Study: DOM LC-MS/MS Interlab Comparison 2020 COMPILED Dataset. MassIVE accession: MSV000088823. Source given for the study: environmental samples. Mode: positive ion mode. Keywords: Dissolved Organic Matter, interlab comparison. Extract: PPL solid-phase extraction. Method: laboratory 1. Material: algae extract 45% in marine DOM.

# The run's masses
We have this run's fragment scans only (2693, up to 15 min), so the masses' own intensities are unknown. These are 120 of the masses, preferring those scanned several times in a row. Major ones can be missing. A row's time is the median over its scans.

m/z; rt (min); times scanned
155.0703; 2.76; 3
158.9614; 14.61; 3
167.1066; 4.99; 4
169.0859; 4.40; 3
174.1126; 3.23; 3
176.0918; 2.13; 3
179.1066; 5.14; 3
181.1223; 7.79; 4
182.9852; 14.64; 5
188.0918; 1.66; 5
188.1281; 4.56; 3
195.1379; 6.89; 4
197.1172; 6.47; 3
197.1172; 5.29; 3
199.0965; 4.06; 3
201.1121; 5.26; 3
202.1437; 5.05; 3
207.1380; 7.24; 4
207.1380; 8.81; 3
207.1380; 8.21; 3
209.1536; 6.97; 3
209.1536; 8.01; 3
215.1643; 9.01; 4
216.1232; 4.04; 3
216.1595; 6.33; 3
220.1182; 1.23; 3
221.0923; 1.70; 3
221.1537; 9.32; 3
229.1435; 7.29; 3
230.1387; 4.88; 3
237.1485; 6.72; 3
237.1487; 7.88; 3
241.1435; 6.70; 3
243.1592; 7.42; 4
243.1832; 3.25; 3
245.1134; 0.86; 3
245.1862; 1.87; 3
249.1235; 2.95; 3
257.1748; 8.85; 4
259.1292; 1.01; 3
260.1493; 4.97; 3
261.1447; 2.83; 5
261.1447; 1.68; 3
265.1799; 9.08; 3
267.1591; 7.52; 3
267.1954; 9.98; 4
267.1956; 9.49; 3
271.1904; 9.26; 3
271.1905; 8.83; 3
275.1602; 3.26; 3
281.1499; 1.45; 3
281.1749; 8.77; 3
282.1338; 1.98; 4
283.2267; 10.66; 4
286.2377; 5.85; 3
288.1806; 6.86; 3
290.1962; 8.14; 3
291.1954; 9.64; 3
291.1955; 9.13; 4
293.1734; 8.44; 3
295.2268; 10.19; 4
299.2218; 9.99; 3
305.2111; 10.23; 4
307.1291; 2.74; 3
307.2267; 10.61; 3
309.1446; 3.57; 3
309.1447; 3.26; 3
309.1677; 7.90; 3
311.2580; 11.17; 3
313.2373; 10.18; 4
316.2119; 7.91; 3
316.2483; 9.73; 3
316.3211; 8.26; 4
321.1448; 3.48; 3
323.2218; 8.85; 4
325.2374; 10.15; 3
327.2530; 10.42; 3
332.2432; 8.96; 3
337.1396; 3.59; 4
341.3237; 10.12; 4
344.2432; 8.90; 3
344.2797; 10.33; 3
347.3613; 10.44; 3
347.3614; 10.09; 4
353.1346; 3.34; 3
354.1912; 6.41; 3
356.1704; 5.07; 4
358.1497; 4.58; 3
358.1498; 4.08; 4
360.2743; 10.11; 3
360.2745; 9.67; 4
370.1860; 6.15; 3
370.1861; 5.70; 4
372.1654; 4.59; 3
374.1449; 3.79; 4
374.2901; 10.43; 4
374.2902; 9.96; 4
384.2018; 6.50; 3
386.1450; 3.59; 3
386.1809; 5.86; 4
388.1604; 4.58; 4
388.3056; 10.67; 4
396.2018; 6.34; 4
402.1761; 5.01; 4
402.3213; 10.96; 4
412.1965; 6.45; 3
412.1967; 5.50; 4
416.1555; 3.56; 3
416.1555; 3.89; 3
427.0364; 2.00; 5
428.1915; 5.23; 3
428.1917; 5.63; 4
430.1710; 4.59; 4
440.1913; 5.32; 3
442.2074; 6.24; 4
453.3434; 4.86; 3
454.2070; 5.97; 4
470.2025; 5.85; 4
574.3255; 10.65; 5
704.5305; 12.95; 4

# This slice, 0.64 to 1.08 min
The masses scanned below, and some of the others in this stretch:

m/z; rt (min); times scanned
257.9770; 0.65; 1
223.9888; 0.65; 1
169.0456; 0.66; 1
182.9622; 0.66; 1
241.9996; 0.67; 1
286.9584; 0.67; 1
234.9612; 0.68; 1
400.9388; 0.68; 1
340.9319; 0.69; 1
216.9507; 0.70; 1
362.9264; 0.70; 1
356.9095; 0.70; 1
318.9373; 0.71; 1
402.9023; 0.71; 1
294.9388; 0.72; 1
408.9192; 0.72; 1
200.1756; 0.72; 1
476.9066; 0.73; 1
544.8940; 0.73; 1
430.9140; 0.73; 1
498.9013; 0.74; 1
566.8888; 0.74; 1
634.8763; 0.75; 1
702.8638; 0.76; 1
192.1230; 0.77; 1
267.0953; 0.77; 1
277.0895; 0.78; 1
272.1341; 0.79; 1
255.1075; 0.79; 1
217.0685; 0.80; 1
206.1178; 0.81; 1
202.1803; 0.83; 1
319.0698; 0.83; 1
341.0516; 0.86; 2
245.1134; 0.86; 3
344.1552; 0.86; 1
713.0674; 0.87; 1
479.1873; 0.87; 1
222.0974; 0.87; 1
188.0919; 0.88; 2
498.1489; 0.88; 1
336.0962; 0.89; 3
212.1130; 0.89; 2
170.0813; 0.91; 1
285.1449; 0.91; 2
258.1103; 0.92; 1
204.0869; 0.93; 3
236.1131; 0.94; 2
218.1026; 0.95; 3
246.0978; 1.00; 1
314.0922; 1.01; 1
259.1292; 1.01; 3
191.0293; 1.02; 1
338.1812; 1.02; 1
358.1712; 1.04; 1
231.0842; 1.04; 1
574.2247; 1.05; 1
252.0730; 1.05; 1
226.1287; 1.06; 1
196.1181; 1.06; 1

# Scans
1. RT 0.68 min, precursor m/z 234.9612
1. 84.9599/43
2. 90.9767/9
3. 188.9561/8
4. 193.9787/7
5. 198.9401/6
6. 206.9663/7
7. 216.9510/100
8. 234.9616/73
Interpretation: Likely inorganic or metal-containing ion. Estimated probability 0.80.

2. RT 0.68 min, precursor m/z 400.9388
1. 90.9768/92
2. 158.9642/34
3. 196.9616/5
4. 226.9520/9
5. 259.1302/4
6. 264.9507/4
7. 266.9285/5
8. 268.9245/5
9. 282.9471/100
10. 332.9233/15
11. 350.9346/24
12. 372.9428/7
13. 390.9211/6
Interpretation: Likely inorganic or metal-containing ion. Estimated probability 0.80.

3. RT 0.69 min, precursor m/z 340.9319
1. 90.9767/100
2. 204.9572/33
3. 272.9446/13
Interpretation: Likely inorganic or metal-containing ion. Estimated probability 0.80.

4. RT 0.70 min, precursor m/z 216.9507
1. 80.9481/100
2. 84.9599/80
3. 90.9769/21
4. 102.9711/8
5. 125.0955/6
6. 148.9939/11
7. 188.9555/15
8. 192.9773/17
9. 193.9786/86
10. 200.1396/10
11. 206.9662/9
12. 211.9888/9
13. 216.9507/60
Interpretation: Likely inorganic or metal-containing ion. Estimated probability 0.80.

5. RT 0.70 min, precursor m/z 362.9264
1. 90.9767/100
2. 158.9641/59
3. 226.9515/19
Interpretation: Likely salt cluster ion. Estimated probability 0.80.

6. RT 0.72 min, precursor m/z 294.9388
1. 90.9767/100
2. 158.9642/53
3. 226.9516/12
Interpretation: Likely salt cluster ion. Estimated probability 0.80.

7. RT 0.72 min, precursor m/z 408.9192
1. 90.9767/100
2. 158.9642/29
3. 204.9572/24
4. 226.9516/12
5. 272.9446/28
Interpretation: Likely inorganic or metal-containing ion. Estimated probability 0.80.

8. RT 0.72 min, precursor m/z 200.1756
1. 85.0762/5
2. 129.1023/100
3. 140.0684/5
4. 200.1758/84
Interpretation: Best ion formula, uncertain: C10H22N3O+. Estimated probability 0.82.
Fragment ions: m/z 85.0762 C4H9N2+ | m/z 129.1023 C6H13N2O+ (C4H9N lost) | m/z 200.1758 C10H22N3O+ precursor

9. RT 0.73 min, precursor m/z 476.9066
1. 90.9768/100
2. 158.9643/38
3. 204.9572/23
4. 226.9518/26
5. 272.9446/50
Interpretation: Likely inorganic or metal-containing ion. Estimated probability 0.80.

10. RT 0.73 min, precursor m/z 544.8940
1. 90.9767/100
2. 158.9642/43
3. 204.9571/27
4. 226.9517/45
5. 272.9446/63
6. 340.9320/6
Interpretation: Likely inorganic or metal-containing ion. Estimated probability 0.80.

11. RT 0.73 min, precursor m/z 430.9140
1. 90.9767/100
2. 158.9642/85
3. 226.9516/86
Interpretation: Likely salt cluster ion. Estimated probability 0.84.

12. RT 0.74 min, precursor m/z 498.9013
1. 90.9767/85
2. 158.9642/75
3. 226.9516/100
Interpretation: Likely salt cluster ion. Estimated probability 0.96.

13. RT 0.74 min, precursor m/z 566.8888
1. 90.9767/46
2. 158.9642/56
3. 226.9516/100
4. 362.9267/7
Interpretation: Likely salt cluster ion. Estimated probability 0.80.

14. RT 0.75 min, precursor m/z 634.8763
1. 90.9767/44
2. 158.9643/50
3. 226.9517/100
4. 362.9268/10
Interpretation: Likely salt cluster ion. Estimated probability 0.80.

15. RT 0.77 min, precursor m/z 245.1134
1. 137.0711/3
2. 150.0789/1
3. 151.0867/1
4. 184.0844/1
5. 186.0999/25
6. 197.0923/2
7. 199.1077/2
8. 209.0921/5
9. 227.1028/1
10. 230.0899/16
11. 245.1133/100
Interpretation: [M+H]+ of C10H16N2O5, probably Palythine, COC1=C(NCC(=O)O)CC(O)(CO)CC1=N. Estimated probability 0.79. Likely class: Carboxylic acids and derivatives.
Possible structures for C10H16N2O5 [M+H]+ (probability): Palythine, COC1=C(NCC(=O)O)CC(O)(CO)CC1=N, p=0.79 | none of these, p=0.21
Fragment ions: m/z 137.0711 C7H9N2O+ | m/z 151.0867 C8H11N2O+ (C2H6O4 lost) | m/z 197.0923 C9H13N2O3+ (CH4O2 lost) | m/z 199.1077 C9H15N2O3+ (CH2O2 lost) | m/z 209.0921 C10H13N2O3+ (2 H2O lost) | m/z 227.1028 C10H15N2O4+ (H2O lost) | m/z 230.0899 C9H14N2O5+• | m/z 245.1133 C10H17N2O5+ precursor

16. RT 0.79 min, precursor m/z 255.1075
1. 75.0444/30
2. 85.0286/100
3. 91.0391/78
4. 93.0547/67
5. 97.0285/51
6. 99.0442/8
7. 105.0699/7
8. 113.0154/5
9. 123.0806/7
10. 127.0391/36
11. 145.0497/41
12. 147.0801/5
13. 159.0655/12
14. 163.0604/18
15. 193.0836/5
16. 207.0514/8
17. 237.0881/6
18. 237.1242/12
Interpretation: Tentatively OCC(O)COC1OC(CO)C(O)C(O)C1O or a related isomer (C9H18O8, [M+H]+). Estimated probability 0.50.
Fragment ions: m/z 75.0444 C3H7O2+ | m/z 85.0286 C4H5O2+ | m/z 91.0391 C3H7O3+ | m/z 93.0547 C3H9O3+ | m/z 97.0285 C5H5O2+ | m/z 99.0442 C5H7O2+ | m/z 105.0699 C8H9+ | m/z 123.0806 C8H11O+ | m/z 127.0391 C6H7O3+ | m/z 145.0497 C6H9O4+ | m/z 159.0655 C7H11O4+ | m/z 163.0604 C6H11O5+ (C3H8O3 lost)

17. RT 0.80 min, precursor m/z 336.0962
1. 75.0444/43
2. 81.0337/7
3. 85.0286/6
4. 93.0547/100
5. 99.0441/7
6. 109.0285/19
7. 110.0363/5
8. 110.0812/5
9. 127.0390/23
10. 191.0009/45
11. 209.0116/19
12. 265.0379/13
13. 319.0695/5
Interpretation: Tentatively O=S(=O)(O)CC1OC(OCC(O)CO)C(O)C(O)C1O or a related isomer (C9H18O10S, [M+NH4]+). Estimated probability 0.68. Likely class: Glycerolipids.
Fragment ions: m/z 75.0444 C3H7O2+ | m/z 81.0337 C5H5O+ | m/z 85.0286 C4H5O2+ | m/z 93.0547 C3H9O3+ | m/z 99.0441 C5H7O2+ | m/z 109.0285 C6H5O2+ | m/z 127.0390 C6H7O3+ | m/z 191.0009 C6H7O5S+ | m/z 209.0116 C6H9O6S+ | m/z 265.0379 C9H13O7S+ | m/z 319.0695 C9H19O10S+ (NH3 lost)

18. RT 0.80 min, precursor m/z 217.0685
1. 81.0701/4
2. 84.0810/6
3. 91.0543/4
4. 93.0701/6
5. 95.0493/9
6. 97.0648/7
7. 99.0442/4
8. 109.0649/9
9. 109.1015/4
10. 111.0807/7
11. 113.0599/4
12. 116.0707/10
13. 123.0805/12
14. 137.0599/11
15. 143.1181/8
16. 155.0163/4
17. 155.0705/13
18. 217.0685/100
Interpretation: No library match. Formula: undetermined. Low-mass fragments fit 93.0701 C7H9+, 91.0543 C7H7+. Possible markers: 91.0543 (benzyl or tropylium).

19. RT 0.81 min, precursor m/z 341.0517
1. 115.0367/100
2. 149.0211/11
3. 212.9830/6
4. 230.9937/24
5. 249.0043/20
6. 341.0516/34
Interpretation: Appears at about the same time as scan 17, and the two masses fit one molecule, C9H18O10S, as [M+NH4]+ there and [M+Na]+ here. Likely O=S(=O)(O)CC1OC(OCC(O)CO)C(O)C(O)C1O or a close isomer (C9H18O10S, [M+Na]+). Estimated probability 0.71. Likely class: Glycerolipids.
Fragment ions: m/z 115.0367 C3H8NaO3+ | m/z 249.0043 C6H10NaO7S+ (C3H8O3 lost) | m/z 341.0516 C9H18NaO10S+ precursor

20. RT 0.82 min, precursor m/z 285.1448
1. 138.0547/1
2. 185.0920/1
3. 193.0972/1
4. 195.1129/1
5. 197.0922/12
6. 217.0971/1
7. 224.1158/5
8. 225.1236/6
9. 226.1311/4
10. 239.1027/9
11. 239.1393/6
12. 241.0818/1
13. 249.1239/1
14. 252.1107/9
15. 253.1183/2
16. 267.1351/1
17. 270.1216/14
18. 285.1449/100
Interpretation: [M+H]+ of C13H20N2O5, probably Palythene, CC=CNC1=C(OC)C(=NCC(=O)O)CC(O)(CO)C1. Estimated probability 0.76.
Possible structures for C13H20N2O5 [M+H]+ (probability): Palythene, CC=CNC1=C(OC)C(=NCC(=O)O)CC(O)(CO)C1, p=0.76 | none of these, p=0.24
Fragment ions: m/z 138.0547 C7H8NO2+ | m/z 185.0920 C8H13N2O3+ | m/z 193.0972 C10H13N2O2+ (C3H8O3 lost) | m/z 195.1129 C10H15N2O2+ (C3H6O3 lost) | m/z 197.0922 C9H13N2O3+ (C4H8O2 lost) | m/z 217.0971 C12H13N2O2+ | m/z 224.1158 C11H16N2O3+• | m/z 225.1236 C11H17N2O3+ (piece *N=C1CC(O)(CO)CC(NC=CC)=C1OC) | m/z 226.1311 C11H18N2O3+• | m/z 239.1027 C11H15N2O4+ (C2H6O lost) | m/z 239.1393 C12H19N2O3+ (CH2O2 lost) | m/z 241.0818 C10H13N2O5+ (C3H8 lost) | m/z 249.1239 C13H17N2O3+ (2 H2O lost) | m/z 252.1107 C12H16N2O4+• | m/z 253.1183 C12H17N2O4+ (CH4O lost) | m/z 267.1351 C13H19N2O4+ (H2O lost) | m/z 270.1216 C12H18N2O5+• | m/z 285.1449 C13H21N2O5+ precursor

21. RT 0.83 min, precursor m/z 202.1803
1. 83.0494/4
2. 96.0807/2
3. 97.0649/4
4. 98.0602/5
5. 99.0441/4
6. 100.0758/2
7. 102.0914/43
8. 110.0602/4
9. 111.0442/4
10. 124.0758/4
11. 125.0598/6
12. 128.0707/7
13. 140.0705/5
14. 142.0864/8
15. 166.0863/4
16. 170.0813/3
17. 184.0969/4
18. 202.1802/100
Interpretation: Tentatively 4-Hydroxy-1-(2-hydroxyethyl)-2,2,6,6-tetramethylpiperidine, CC1(C)CC(O)CC(C)(C)N1CCO or a related isomer (C11H23NO2, [M+H]+). Estimated probability 0.55.
Possible structures for C11H23NO2 [M+H]+ (probability): 4-Hydroxy-1-(2-hydroxyethyl)-2,2,6,6-tetramethylpiperidine, CC1(C)CC(O)CC(C)(C)N1CCO, p=0.28 | none of these, p=0.72
Fragment ions: m/z 83.0494 C5H7O+ | m/z 96.0807 C6H10N+ | m/z 97.0649 C6H9O+ | m/z 98.0602 C5H8NO+ | m/z 99.0441 C5H7O2+ | m/z 100.0758 C5H10NO+ | m/z 102.0914 C5H12NO+ | m/z 202.1802 C11H24NO2+ precursor

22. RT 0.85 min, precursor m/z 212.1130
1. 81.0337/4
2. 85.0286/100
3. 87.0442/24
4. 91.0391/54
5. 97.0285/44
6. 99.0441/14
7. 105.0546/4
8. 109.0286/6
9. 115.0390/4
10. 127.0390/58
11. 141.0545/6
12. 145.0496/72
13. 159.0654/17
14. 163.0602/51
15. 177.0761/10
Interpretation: Tentatively Methyl beta-galactoside, COC1OC(CO)C(O)C(O)C1O or a related isomer (C7H14O6, [M+NH4]+). Estimated probability 0.51. Likely class: Organooxygen compounds.
Fragment ions: m/z 81.0337 C5H5O+ | m/z 85.0286 C4H5O2+ | m/z 87.0442 C4H7O2+ | m/z 91.0391 C3H7O3+ | m/z 97.0285 C5H5O2+ | m/z 99.0441 C5H7O2+ | m/z 105.0546 C4H9O3+ | m/z 109.0286 C6H5O2+ | m/z 115.0390 C5H7O3+ | m/z 127.0390 C6H7O3+ | m/z 141.0545 C7H9O3+ | m/z 145.0496 C6H9O4+ | m/z 159.0654 C7H11O4+ (2 H2O + NH3 lost) | m/z 163.0602 C6H11O5+ | m/z 177.0761 C7H13O5+ (H2O + NH3 lost)

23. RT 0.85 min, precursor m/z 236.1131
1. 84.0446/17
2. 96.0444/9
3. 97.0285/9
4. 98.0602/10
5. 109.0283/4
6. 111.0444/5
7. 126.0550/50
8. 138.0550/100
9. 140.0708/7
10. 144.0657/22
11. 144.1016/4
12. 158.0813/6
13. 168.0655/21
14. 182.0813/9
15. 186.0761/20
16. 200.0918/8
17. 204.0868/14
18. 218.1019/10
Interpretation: Likely Methyl 2-acetamido-2-deoxy-glucopyranoside, COC1OC(CO)C(O)C(O)C1NC(C)=O or a close isomer (C9H17NO6, [M+H]+). Estimated probability 0.77. Likely class: Organooxygen compounds.
Fragment ions: m/z 84.0446 C4H6NO+ | m/z 96.0444 C5H6NO+ | m/z 97.0285 C5H5O2+ | m/z 98.0602 C5H8NO+ | m/z 109.0283 C6H5O2+ | m/z 111.0444 C6H7O2+ | m/z 126.0550 C6H8NO2+ | m/z 138.0550 C7H8NO2+ | m/z 140.0708 C7H10NO2+ | m/z 144.0657 C6H10NO3+ (C3H8O3 lost) | m/z 144.1016 C7H14NO2+ (C2H4O4 lost) | m/z 158.0813 C7H12NO3+ (C2H6O3 lost) | m/z 168.0655 C8H10NO3+ | m/z 182.0813 C9H12NO3+ (3 H2O lost) | m/z 186.0761 C8H12NO4+ | m/z 200.0918 C9H14NO4+ (2 H2O lost) | m/z 204.0868 C8H14NO5+ (CH4O lost) | m/z 218.1019 C9H16NO5+ (H2O lost)

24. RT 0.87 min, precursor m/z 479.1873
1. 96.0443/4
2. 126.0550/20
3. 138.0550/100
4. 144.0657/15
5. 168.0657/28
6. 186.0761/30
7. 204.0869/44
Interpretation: Likely (NAG)(NAM)-None, CC(=O)NC1C(OC2C(CO)OC(O)C(NC(C)=O)C2OC(C)C(=O)O)OC(CO)C(O)C1O or a close isomer (C19H32N2O13, [M+H-H2O]+). Estimated probability 0.82.
Possible structures (probability): (NAG)(NAM)-None, CC(=O)NC1C(OC2C(CO)OC(O)C(NC(C)=O)C2OC(C)C(=O)O)OC(CO)C(O)C1O as [M+H-H2O]+, p=0.24 | (NAG)(anNAM)-None, CC(=O)NC1C(OC2C3COC(O3)C(NC(C)=O)C2OC(C)C(=O)O)OC(CO)C(O)C1O as [M+H]+, p=0.07 | beta-MurNAc-(1->4)-GlcpNAc, CC(=O)NC1C(O)OC(CO)C(OC2OC(CO)C(O)C(OC(C)C(=O)O)C2NC(C)=O)C1O as [M+H-H2O]+, p=0.07 | CC(=O)NC1C(OC(=O)C(C)OC2C(O)C(CO)OC(O)C2NC(C)=O)OC(CO)C(O)C1O as [M+H-H2O]+, p=0.03 | none of these, p=0.59
Fragment ions: m/z 96.0443 C5H6NO+ | m/z 126.0550 C6H8NO2+ | m/z 138.0550 C7H8NO2+ | m/z 144.0657 C6H10NO3+ | m/z 168.0657 C8H10NO3+ | m/z 186.0761 C8H12NO4+ | m/z 204.0869 C8H14NO5+

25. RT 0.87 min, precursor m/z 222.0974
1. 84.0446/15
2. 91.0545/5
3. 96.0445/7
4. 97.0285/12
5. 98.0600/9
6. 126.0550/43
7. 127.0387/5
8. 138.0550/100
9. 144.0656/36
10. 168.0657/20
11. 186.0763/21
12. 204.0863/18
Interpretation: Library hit: N-acetylglucosamine; C8H15NO6; [M+H]+; CC(=O)NC1C(O)OC(CO)C(O)C1O. The isomer N-Acetyl-D-Mannosamine (CC(O)=NC(C=O)C(O)C(O)C(O)CO) fits about as well. Compound class: Organic oxygen compounds / Organooxygen compounds.
Fragment ions: m/z 84.0446 C4H6NO+ | m/z 96.0445 C5H6NO+ | m/z 97.0285 C5H5O2+ | m/z 98.0600 C5H8NO+ | m/z 126.0550 C6H8NO2+ | m/z 127.0387 C6H7O3+ | m/z 138.0550 C7H8NO2+ | m/z 144.0656 C6H10NO3+ (C2H6O3 lost) | m/z 168.0657 C8H10NO3+ (3 H2O lost) | m/z 186.0763 C8H12NO4+ (2 H2O lost) | m/z 204.0863 C8H14NO5+ (H2O lost)

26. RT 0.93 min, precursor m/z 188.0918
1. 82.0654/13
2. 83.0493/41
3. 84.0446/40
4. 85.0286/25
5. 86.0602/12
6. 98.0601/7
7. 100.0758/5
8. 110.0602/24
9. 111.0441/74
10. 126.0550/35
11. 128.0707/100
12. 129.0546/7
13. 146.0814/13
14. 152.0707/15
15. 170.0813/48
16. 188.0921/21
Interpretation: The ion is C8H14NO4+. Estimated probability 1.00.
Fragment ions: m/z 82.0654 C5H8N+ | m/z 83.0493 C5H7O+ | m/z 84.0446 C4H6NO+ | m/z 85.0286 C4H5O2+ | m/z 86.0602 C4H8NO+ | m/z 98.0601 C5H8NO+ (C3H6O3 lost) | m/z 100.0758 C5H10NO+ (C3H4O3 lost) | m/z 110.0602 C6H8NO+ (C2H6O3 lost) | m/z 111.0441 C6H7O2+ (C2H7NO2 lost) | m/z 126.0550 C6H8NO2+ (C2H6O2 lost) | m/z 128.0707 C6H10NO2+ (C2H4O2 lost) | m/z 129.0546 C6H9O3+ (C2H5NO lost) | m/z 146.0814 C6H12NO3+ (C2H2O lost) | m/z 152.0707 C8H10NO2+ (2 H2O lost) | m/z 170.0813 C8H12NO3+ (H2O lost) | m/z 188.0921 C8H14NO4+ precursor

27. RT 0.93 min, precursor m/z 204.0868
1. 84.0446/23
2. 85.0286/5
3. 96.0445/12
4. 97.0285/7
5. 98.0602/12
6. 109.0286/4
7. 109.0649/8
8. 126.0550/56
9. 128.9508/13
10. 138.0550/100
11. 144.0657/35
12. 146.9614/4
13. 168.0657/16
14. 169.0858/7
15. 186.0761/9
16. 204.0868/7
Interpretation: Comes out with scan 25, and together they fit one molecule, C8H15NO6, as [M+H]+ there and [M+H-H2O]+ here. So this ion is probably C8H14NO5+.
Fragment ions: m/z 84.0446 C4H6NO+ | m/z 85.0286 C4H5O2+ | m/z 96.0445 C5H6NO+ | m/z 97.0285 C5H5O2+ | m/z 98.0602 C5H8NO+ | m/z 109.0286 C6H5O2+ | m/z 109.0649 C7H9O+ (CH5NO4 lost) | m/z 126.0550 C6H8NO2+ (C2H6O3 lost) | m/z 138.0550 C7H8NO2+ | m/z 144.0657 C6H10NO3+ (C2H4O2 lost) | m/z 168.0657 C8H10NO3+ (2 H2O lost) | m/z 186.0761 C8H12NO4+ (H2O lost) | m/z 204.0868 C8H14NO5+ precursor

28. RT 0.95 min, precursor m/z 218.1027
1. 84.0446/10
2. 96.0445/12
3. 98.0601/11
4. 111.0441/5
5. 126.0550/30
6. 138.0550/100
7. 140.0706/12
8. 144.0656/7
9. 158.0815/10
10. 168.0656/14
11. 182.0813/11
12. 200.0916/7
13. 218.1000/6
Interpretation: The ion is C9H16NO5+. Estimated probability 1.00.
Fragment ions: m/z 84.0446 C4H6NO+ | m/z 96.0445 C5H6NO+ | m/z 98.0601 C5H8NO+ | m/z 111.0441 C6H7O2+ | m/z 126.0550 C6H8NO2+ (C3H8O3 lost) | m/z 138.0550 C7H8NO2+ | m/z 140.0706 C7H10NO2+ (C2H6O3 lost) | m/z 144.0656 C6H10NO3+ (C3H6O2 lost) | m/z 158.0815 C7H12NO3+ (C2H4O2 lost) | m/z 168.0656 C8H10NO3+ | m/z 182.0813 C9H12NO3+ (2 H2O lost) | m/z 200.0916 C9H14NO4+ (H2O lost) | m/z 218.1000 C9H16NO5+ precursor

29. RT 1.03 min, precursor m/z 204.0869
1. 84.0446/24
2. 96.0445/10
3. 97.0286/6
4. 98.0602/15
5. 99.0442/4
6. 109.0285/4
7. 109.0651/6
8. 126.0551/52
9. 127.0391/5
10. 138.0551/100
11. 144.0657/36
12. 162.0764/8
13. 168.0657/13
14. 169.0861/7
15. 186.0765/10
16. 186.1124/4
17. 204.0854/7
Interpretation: Comes out with scan 25, and together they fit one molecule, C8H15NO6, as [M+H]+ there and [M+H-H2O]+ here. The ion is then C8H14NO5+.
Fragment ions: m/z 84.0446 C4H6NO+ | m/z 96.0445 C5H6NO+ | m/z 97.0286 C5H5O2+ | m/z 98.0602 C5H8NO+ | m/z 99.0442 C5H7O2+ | m/z 109.0285 C6H5O2+ | m/z 109.0651 C7H9O+ (CH5NO4 lost) | m/z 126.0551 C6H8NO2+ (C2H6O3 lost) | m/z 127.0391 C6H7O3+ (C2H7NO2 lost) | m/z 138.0551 C7H8NO2+ | m/z 144.0657 C6H10NO3+ (C2H4O2 lost) | m/z 162.0764 C6H12NO4+ (C2H2O lost) | m/z 168.0657 C8H10NO3+ (2 H2O lost) | m/z 186.0765 C8H12NO4+ (H2O lost) | m/z 204.0854 C8H14NO5+ precursor

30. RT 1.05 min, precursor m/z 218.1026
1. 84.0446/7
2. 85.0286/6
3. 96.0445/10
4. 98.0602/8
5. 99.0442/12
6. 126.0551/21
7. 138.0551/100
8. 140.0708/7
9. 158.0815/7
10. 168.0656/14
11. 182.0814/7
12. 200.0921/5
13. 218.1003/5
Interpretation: The ion is C9H16NO5+. Estimated probability 1.00.
Fragment ions: m/z 84.0446 C4H6NO+ | m/z 85.0286 C4H5O2+ | m/z 96.0445 C5H6NO+ | m/z 98.0602 C5H8NO+ | m/z 99.0442 C5H7O2+ | m/z 126.0551 C6H8NO2+ (C3H8O3 lost) | m/z 138.0551 C7H8NO2+ | m/z 140.0708 C7H10NO2+ (C2H6O3 lost) | m/z 158.0815 C7H12NO3+ (C2H4O2 lost) | m/z 168.0656 C8H10NO3+ | m/z 182.0814 C9H12NO3+ (2 H2O lost) | m/z 200.0921 C9H14NO4+ (H2O lost) | m/z 218.1003 C9H16NO5+ precursor

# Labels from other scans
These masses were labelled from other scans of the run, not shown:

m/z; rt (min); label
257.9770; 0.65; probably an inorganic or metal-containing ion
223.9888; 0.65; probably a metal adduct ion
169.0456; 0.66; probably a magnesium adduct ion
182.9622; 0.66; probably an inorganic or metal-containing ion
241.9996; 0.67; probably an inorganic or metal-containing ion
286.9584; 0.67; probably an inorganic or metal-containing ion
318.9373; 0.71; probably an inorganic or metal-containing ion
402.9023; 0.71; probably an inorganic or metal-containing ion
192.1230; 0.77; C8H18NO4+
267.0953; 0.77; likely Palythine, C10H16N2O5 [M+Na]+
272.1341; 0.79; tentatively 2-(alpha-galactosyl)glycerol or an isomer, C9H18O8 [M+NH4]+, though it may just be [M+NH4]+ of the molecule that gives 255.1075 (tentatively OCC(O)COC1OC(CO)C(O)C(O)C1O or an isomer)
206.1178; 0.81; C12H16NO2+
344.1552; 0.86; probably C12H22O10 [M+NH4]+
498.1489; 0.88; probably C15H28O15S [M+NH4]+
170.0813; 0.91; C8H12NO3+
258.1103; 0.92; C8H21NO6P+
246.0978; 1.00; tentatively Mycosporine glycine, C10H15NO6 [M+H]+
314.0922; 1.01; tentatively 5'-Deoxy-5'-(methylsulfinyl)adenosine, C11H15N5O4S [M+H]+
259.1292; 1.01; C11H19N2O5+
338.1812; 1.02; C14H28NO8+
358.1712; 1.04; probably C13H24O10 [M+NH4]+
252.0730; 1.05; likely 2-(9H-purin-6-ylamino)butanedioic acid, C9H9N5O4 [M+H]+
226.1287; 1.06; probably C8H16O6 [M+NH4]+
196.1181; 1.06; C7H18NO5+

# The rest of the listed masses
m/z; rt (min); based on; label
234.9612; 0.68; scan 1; probably an inorganic or metal-containing ion
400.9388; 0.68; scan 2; probably an inorganic or metal-containing ion
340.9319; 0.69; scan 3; probably an inorganic or metal-containing ion
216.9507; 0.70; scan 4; probably an inorganic or metal-containing ion
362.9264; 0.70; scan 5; probably a salt cluster ion
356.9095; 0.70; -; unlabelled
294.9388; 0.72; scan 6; probably a salt cluster ion
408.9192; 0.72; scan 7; probably an inorganic or metal-containing ion
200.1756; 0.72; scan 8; tentatively C10H22N3O+
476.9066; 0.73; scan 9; probably an inorganic or metal-containing ion
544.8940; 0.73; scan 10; probably an inorganic or metal-containing ion
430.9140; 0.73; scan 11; probably a salt cluster ion
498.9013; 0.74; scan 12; probably a salt cluster ion
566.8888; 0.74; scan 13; probably a salt cluster ion
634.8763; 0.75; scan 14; probably a salt cluster ion
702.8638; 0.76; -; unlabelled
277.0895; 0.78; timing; probably [M+Na]+ of the molecule that gives 255.1075 (tentatively OCC(O)COC1OC(CO)C(O)C(O)C1O or an isomer)
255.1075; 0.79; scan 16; tentatively OCC(O)COC1OC(CO)C(O)C(O)C1O or an isomer, C9H18O8 [M+H]+
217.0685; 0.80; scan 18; unlabelled
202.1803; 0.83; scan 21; tentatively 4-Hydroxy-1-(2-hydroxyethyl)-2,2,6,6-tetramethylpiperidine or an isomer, C11H23NO2 [M+H]+, usually a lab contaminant
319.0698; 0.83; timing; probably [M+H]+ of the molecule that gives 341.0516 (likely O=S(=O)(O)CC1OC(OCC(O)CO)C(O)C(O)C1O or an isomer)
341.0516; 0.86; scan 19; likely O=S(=O)(O)CC1OC(OCC(O)CO)C(O)C(O)C1O or an isomer, C9H18O10S [M+Na]+
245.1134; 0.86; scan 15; likely Palythine, C10H16N2O5 [M+H]+
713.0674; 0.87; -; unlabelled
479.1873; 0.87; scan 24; likely (NAG)(NAM)-None or an isomer, C19H32N2O13 [M+H-H2O]+
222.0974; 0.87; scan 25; putatively N-acetylglucosamine or an isomer, C8H15NO6 [M+H]+
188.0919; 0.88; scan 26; C8H14NO4+
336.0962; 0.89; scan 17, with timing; probably [M+NH4]+ of the molecule that gives 341.0516 (likely O=S(=O)(O)CC1OC(OCC(O)CO)C(O)C(O)C1O or an isomer)
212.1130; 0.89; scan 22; tentatively Methyl beta-galactoside or an isomer, C7H14O6 [M+NH4]+
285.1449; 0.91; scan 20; likely Palythene, C13H20N2O5 [M+H]+
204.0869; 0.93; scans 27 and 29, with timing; probably [M+H-H2O]+ of the molecule that gives 222.0974 (putatively N-acetylglucosamine or an isomer)
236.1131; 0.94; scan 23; likely Methyl 2-acetamido-2-deoxy-glucopyranoside or an isomer, C9H17NO6 [M+H]+
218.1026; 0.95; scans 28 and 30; C9H16NO5+
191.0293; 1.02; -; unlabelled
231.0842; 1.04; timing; probably [M+Na]+ of the molecule that gives 226.1287 (C8H16O6)
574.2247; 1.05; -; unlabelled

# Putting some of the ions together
- At 0.79 min, 2 masses probably come from one molecule, tentatively OCC(O)COC1OC(CO)C(O)C(O)C1O or an isomer (C9H18O8): 255.1075 [M+H]+ and 277.0895 [M+Na]+.
- At 0.86 min, 3 masses probably come from one molecule, likely O=S(=O)(O)CC1OC(OCC(O)CO)C(O)C(O)C1O or an isomer (C9H18O10S): 341.0516 [M+Na]+, 319.0698 [M+H]+ and 336.0962 [M+NH4]+.
- At 0.87 min, 2 masses probably come from one molecule, putatively N-acetylglucosamine or an isomer (C8H15NO6): 222.0974 [M+H]+ and 204.0869 [M+H-H2O]+.
- At 1.06 min, 2 masses probably come from one molecule, C8H16O6: 226.1287 [M+NH4]+ and 231.0842 [M+Na]+.